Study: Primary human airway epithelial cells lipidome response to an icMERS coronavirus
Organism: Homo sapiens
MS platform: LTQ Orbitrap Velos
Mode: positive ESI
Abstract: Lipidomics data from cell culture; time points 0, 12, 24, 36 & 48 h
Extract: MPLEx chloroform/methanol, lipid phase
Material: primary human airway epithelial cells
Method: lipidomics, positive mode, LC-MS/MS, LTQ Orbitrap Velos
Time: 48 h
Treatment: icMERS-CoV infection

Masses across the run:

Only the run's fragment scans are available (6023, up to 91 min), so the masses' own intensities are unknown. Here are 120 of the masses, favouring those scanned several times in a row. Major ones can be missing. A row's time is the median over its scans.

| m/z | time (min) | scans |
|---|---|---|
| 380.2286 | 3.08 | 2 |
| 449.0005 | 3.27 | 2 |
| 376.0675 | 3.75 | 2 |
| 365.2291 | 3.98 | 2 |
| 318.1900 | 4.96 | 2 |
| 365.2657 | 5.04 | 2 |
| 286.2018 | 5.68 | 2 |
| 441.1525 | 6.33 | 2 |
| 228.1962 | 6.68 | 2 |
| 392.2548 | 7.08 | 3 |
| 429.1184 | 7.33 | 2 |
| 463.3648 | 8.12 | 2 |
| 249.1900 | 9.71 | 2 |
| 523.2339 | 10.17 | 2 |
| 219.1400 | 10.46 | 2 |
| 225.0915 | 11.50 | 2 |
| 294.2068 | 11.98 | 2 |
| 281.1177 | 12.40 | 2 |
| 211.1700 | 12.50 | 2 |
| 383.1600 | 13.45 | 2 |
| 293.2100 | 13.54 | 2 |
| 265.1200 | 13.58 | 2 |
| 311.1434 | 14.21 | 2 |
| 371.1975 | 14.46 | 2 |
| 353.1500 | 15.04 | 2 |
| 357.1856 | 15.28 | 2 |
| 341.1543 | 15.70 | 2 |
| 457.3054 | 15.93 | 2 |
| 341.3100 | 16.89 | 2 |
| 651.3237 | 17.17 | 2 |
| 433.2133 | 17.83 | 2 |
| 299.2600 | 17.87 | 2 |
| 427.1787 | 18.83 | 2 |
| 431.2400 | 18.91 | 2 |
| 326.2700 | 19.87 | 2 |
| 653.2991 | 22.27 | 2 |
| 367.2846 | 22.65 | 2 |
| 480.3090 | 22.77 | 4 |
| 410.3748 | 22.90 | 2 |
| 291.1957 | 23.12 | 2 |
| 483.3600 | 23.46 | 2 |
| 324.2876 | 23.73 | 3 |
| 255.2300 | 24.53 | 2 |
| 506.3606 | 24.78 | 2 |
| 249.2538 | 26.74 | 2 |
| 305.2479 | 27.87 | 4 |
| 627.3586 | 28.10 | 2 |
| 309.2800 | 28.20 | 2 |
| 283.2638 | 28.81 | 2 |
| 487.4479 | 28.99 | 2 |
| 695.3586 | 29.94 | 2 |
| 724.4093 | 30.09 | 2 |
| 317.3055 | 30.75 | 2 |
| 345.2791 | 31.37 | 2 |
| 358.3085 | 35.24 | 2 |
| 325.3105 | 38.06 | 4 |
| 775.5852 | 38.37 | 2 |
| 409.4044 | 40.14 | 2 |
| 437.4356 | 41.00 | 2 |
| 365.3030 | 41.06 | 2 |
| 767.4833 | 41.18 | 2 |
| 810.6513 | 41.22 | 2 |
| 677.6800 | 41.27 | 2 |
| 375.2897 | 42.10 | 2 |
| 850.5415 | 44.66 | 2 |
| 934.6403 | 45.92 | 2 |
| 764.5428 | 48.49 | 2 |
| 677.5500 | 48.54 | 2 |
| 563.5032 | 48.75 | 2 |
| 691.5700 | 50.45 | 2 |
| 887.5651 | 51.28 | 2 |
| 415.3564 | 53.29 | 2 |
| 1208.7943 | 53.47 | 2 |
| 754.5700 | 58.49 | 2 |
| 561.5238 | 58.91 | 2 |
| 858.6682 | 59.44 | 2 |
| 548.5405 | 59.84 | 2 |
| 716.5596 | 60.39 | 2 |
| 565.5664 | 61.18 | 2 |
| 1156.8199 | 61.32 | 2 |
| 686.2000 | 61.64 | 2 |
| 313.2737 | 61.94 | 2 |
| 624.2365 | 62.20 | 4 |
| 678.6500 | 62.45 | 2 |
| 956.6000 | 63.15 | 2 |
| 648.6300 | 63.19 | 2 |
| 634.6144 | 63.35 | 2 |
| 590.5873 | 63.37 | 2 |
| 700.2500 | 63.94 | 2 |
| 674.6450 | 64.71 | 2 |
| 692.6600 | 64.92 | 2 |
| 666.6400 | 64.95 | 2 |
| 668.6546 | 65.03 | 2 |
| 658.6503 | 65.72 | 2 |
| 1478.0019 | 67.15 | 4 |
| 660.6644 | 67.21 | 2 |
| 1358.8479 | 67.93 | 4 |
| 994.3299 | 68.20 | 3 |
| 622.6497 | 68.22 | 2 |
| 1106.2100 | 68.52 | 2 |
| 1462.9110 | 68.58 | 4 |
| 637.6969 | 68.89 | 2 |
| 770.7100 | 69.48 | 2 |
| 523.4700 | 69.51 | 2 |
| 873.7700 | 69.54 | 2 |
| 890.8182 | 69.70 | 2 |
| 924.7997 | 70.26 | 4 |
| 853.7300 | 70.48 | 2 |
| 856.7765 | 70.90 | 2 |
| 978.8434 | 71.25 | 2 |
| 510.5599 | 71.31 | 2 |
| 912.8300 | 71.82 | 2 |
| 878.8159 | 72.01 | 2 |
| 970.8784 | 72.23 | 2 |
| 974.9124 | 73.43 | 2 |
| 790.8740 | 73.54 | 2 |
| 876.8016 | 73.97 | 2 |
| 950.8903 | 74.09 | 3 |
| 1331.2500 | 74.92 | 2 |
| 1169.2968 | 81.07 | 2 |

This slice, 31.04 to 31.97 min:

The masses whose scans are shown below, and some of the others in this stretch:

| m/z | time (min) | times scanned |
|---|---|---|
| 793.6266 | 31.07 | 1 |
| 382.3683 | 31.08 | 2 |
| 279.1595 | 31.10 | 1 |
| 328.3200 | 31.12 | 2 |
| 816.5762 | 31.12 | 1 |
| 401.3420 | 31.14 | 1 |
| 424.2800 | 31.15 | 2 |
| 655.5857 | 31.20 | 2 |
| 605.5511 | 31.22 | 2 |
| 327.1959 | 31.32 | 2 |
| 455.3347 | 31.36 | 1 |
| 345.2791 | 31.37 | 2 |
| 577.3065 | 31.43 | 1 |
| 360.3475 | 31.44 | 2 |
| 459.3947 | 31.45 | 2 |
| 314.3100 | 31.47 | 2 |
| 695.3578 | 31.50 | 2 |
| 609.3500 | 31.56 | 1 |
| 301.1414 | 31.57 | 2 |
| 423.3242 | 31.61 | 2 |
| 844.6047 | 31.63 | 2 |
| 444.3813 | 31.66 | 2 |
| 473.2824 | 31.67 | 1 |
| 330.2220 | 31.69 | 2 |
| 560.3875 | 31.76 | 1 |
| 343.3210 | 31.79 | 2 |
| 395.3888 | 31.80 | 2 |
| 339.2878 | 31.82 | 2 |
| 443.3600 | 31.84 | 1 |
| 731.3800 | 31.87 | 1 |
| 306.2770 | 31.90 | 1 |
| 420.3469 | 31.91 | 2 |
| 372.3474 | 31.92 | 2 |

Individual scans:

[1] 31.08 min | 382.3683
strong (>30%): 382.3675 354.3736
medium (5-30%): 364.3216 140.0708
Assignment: Tentative composition C24H48NO2+. A better scan would help confirm this.
Peak assignments:
- m/z 382.3675 C24H48NO2+ precursor
- m/z 354.3736 C23H48NO+ loss of CO

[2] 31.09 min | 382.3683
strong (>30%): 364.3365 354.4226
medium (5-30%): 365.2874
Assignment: Tentative composition C24H48NO2+.

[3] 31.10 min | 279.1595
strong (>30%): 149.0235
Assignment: Ion C16H23O4+, likely [M+H]+ of C16H22O4; structure open.
Peak assignments:
- m/z 149.0235 C8H5O3+

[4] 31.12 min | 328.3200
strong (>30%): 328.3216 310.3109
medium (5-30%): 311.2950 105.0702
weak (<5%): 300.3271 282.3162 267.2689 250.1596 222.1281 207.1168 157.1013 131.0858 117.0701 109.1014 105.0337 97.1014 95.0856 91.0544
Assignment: Probably NAE 18:0, C20H41NO2, as [M+H]+.
Peak assignments:
- m/z 328.3216 C20H42NO2+ precursor
- m/z 311.2950 C20H39O2+ loss of NH3
- m/z 310.3109 C20H40NO+ loss of H2O
- m/z 300.3271 C19H42NO+ loss of CO
- m/z 282.3162 C19H40N+ loss of CH2O2
- m/z 267.2689 C18H35O+ loss of C2H7NO
- m/z 109.1014 C8H13+
- m/z 105.0702 C8H9+
- m/z 97.1014 C7H13+
- m/z 95.0856 C7H11+
- m/z 91.0544 C7H7+

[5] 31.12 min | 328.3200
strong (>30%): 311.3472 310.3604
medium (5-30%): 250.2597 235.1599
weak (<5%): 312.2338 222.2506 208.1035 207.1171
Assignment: The ion is C20H42NO2+. A better scan would help confirm this. Some main peaks are unassigned, so the spectrum may be mixed.

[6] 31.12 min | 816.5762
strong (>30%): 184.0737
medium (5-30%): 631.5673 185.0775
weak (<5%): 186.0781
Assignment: Lipid PS 38:2 (C44H82NO10P, [M+H]+); chains and positions are not fixed.
Peak assignments:
- m/z 631.5673 C41H75O4+
- m/z 184.0737 C5H15NO4P+

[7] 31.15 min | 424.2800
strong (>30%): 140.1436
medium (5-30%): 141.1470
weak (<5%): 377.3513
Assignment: Tentative formulas, best first: C22H38N3O5+, score 0.12. By mass alone: 140.1436 C9H18N+.

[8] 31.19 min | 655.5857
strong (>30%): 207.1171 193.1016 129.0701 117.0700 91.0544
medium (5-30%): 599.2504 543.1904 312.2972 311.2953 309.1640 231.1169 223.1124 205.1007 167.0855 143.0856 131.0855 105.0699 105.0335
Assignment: Tentative formulas, best first: C40H79O6+, score 0.77. Top candidate: [M+H]+ of C40H78O6. Assuming C40H79O6+: fragments: 311.2953 C20H39O2+, 167.0855 C13H11+, 143.0856 C11H11+, 131.0855 C10H11+, 129.0701 C10H9+, 117.0700 C9H9+, 105.0699 C8H9+, 105.0335 C7H5O+, 91.0544 C7H7+.

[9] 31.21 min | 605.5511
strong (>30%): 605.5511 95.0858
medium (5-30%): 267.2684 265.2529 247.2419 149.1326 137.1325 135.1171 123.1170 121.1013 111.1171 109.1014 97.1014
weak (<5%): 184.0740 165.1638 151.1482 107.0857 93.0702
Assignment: Ion C39H73O4+, likely [M+H-H2O]+ of C39H74O5; structure open. Class: Glycerolipids.
Peak assignments:
- m/z 605.5511 C39H73O4+ precursor
- m/z 267.2684 C18H35O+
- m/z 265.2529 C18H33O+
- m/z 247.2419 C18H31+
- m/z 165.1638 C12H21+
- m/z 151.1482 C11H19+
- m/z 149.1326 C11H17+
- m/z 137.1325 C10H17+
- m/z 135.1171 C10H15+
- m/z 123.1170 C9H15+
- m/z 121.1013 C9H13+
- m/z 111.1171 C8H15+
- m/z 109.1014 C8H13+
- m/z 107.0857 C8H11+
- m/z 97.1014 C7H13+
- m/z 95.0858 C7H11+
- m/z 93.0702 C7H9+

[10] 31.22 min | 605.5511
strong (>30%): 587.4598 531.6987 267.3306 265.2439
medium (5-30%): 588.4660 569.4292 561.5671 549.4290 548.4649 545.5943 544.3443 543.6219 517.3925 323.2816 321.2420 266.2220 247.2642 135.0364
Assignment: The ion is C39H73O4+. A better scan would help confirm this.

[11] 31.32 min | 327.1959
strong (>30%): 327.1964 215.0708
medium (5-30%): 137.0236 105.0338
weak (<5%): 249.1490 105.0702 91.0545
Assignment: The ion is C21H27O3+.
Peak assignments:
- m/z 327.1964 C21H27O3+ precursor
- m/z 249.1490 C15H21O3+ loss of C6H6
- m/z 215.0708 C13H11O3+
- m/z 137.0236 C7H5O3+
- m/z 105.0338 C7H5O+

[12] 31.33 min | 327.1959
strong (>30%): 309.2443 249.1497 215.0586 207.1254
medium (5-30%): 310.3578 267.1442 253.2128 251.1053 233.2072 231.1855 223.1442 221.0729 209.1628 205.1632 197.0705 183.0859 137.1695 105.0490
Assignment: The ion is C21H27O3+. A better scan would help confirm this.

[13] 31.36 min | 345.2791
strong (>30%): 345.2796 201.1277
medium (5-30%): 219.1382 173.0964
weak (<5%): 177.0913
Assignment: The ion is C23H37O2+.
Peak assignments:
- m/z 345.2796 C23H37O2+ precursor
- m/z 219.1382 C14H19O2+
- m/z 201.1277 C14H17O+
- m/z 177.0913 C11H13O2+
- m/z 173.0964 C12H13O+

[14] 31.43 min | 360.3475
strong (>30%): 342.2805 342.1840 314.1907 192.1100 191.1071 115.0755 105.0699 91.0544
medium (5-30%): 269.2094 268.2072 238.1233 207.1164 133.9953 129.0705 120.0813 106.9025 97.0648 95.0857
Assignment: By mass alone: 129.0705 C10H9+, 120.0813 C8H10N+, 105.0699 C8H9+, 95.0857 C7H11+, 91.0544 C7H7+.

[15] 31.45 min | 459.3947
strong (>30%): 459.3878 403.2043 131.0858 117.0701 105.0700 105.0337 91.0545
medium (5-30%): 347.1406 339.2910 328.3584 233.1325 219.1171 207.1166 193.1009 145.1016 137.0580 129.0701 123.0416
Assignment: By mass alone: 145.1016 C11H13+, 131.0858 C10H11+, 129.0701 C10H9+, 117.0701 C9H9+, 105.0700 C8H9+, 91.0545 C7H7+.

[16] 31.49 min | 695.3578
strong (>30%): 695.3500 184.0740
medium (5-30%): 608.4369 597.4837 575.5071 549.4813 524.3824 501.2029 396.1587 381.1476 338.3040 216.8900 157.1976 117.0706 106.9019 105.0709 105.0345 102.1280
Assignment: By mass alone: 117.0706 C9H9+, 105.0709 C8H9+, 102.1280 C6H16N+.

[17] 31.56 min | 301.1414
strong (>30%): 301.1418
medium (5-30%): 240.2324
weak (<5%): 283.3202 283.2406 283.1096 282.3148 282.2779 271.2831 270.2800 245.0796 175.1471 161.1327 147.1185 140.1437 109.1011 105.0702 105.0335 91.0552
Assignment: Tentative composition C16H22NaO4+.

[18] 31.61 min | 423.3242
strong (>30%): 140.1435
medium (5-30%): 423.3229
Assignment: Tentative composition C29H43O2+. The call may need more than this one scan. Some main peaks are unassigned, so the spectrum may be mixed.

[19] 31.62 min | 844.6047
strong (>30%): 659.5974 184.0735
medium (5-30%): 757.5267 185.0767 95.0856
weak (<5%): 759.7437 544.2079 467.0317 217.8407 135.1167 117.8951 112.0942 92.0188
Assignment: Fragments are those of a phosphatidylserine. Mass fits PS 40:2, C46H86NO10P, as [M+H]+.
Peak assignments:
- m/z 659.5974 C43H79O4+
- m/z 135.1167 C10H15+
- m/z 95.0856 C7H11+

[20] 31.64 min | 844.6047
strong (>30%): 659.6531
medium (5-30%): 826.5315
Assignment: Ion C46H87NO10P+, likely [M+H]+ of C46H86NO10P; structure open. A better scan would help confirm this.

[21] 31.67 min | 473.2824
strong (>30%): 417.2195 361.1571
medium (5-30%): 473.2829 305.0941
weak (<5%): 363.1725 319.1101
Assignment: Ion C28H42O4P+, likely [M+H]+ of C28H41O4P; structure open. Class: Organic phosphoric acids and derivatives.
Chance of each structure for C28H41O4P [M+H]+:
- CC(C)(C)c1cc2c(c(C(C)(C)C)c1)OP(=O)(O)Oc1c-2cc(C(C)(C)C)cc1C(C)(C)C, p=0.49
- CCCc1cc2c(c(C(C)(C)C)c1)OP(=O)(O)Oc1c(cc(CCC)cc1C(C)(C)C)CC2, p=0.03
- not listed, p=0.48
Peak assignments:
- m/z 473.2829 C28H42O4P+ precursor
- m/z 417.2195 C24H34O4P+ loss of C4H8
- m/z 361.1571 C20H26O4P+
- m/z 305.0941 C16H18O4P+

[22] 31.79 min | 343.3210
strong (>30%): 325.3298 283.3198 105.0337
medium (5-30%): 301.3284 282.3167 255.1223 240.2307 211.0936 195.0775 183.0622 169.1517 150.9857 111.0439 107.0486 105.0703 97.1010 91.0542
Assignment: Tentative composition C21H43O3+. A better scan would help confirm this.

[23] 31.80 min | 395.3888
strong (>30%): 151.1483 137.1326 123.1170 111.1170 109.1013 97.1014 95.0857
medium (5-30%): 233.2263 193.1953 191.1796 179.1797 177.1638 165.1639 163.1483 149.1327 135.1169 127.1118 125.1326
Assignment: Ion C26H51O2+, likely [M+H]+ of C26H50O2; structure open.
Peak assignments:
- m/z 193.1953 C14H25+
- m/z 191.1796 C14H23+
- m/z 179.1797 C13H23+
- m/z 177.1638 C13H21+
- m/z 165.1639 C12H21+
- m/z 163.1483 C12H19+
- m/z 151.1483 C11H19+
- m/z 149.1327 C11H17+
- m/z 137.1326 C10H17+
- m/z 135.1169 C10H15+
- m/z 127.1118 C8H15O+
- m/z 125.1326 C9H17+
- m/z 123.1170 C9H15+
- m/z 111.1170 C8H15+
- m/z 109.1013 C8H13+
- m/z 97.1014 C7H13+
- m/z 95.0857 C7H11+

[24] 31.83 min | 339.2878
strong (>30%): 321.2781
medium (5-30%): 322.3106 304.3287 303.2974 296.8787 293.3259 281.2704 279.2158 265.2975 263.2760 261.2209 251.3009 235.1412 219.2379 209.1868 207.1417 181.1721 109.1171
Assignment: The ion is C21H39O3+. A better scan would help confirm this.
Peak assignments:
- m/z 321.2781 C21H37O2+ loss of H2O
- m/z 261.2209 C18H29O+

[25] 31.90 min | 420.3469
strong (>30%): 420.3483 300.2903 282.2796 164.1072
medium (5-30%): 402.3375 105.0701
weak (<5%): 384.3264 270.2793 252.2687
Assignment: Ion C26H46NO3+, likely [M+H]+ of C26H45NO3; structure open.
Peak assignments:
- m/z 420.3483 C26H46NO3+ precursor
- m/z 402.3375 C26H44NO2+ loss of H2O
- m/z 384.3264 C26H42NO+ loss of 2 H2O
- m/z 300.2903 C18H38NO2+
- m/z 282.2796 C18H36NO+
- m/z 164.1072 C10H14NO+
- m/z 105.0701 C8H9+

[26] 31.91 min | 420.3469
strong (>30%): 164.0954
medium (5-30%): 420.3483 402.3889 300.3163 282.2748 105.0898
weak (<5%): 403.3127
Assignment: The ion is C26H46NO3+. A better scan would help confirm this. Some main peaks are unassigned, so the spectrum may be mixed.

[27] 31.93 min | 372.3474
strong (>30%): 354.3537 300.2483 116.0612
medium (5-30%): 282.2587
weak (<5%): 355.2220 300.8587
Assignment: Tentative composition C22H46NO3+.

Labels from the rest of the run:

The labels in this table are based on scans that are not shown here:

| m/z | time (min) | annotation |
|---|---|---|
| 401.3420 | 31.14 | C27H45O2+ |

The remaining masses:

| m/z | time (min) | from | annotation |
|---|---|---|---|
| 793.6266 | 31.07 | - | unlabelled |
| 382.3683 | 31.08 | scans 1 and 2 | tentatively C24H48NO2+ |
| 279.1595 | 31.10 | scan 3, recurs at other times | probably C16H22O4 [M+H]+ (perhaps background, or a peak's tail) |
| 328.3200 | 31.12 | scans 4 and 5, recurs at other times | likely NAE 18:0, C20H41NO2 [M+H]+ (perhaps background, or a peak's tail) |
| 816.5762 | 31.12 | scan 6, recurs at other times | PS 38:2, C44H82NO10P [M+H]+ (perhaps background, or a peak's tail) |
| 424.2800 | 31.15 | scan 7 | unlabelled |
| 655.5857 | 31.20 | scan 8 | unlabelled |
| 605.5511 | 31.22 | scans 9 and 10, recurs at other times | probably C39H74O5 [M+H-H2O]+ (perhaps background, or a peak's tail) |
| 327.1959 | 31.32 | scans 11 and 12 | C21H27O3+ |
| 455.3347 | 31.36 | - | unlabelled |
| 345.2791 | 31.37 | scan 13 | C23H37O2+ |
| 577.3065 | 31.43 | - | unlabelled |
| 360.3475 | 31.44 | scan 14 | unlabelled |
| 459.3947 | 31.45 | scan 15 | unlabelled |
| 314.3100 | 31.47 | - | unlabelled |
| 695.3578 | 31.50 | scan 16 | unlabelled |
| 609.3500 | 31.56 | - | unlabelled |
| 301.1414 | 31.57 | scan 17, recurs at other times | tentatively C16H22NaO4+ (perhaps background, or a peak's tail) |
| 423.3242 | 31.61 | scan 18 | tentatively C29H43O2+ (the spectrum may be mixed) |
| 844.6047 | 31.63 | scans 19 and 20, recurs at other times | PS 40:2, C46H86NO10P [M+H]+ (perhaps background, or a peak's tail) |
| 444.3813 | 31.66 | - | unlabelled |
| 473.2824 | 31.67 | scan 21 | probably C28H41O4P [M+H]+ |
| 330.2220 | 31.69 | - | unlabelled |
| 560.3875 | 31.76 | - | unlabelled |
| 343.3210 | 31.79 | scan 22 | tentatively C21H43O3+ |
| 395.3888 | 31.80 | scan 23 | probably C26H50O2 [M+H]+ |
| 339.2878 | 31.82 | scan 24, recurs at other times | probably C21H39O3+ (perhaps background, or a peak's tail) |
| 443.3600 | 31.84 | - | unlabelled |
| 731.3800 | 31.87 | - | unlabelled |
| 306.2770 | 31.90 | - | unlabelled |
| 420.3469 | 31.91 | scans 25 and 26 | probably C26H45NO3 [M+H]+ |
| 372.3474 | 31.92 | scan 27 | tentatively C22H46NO3+ |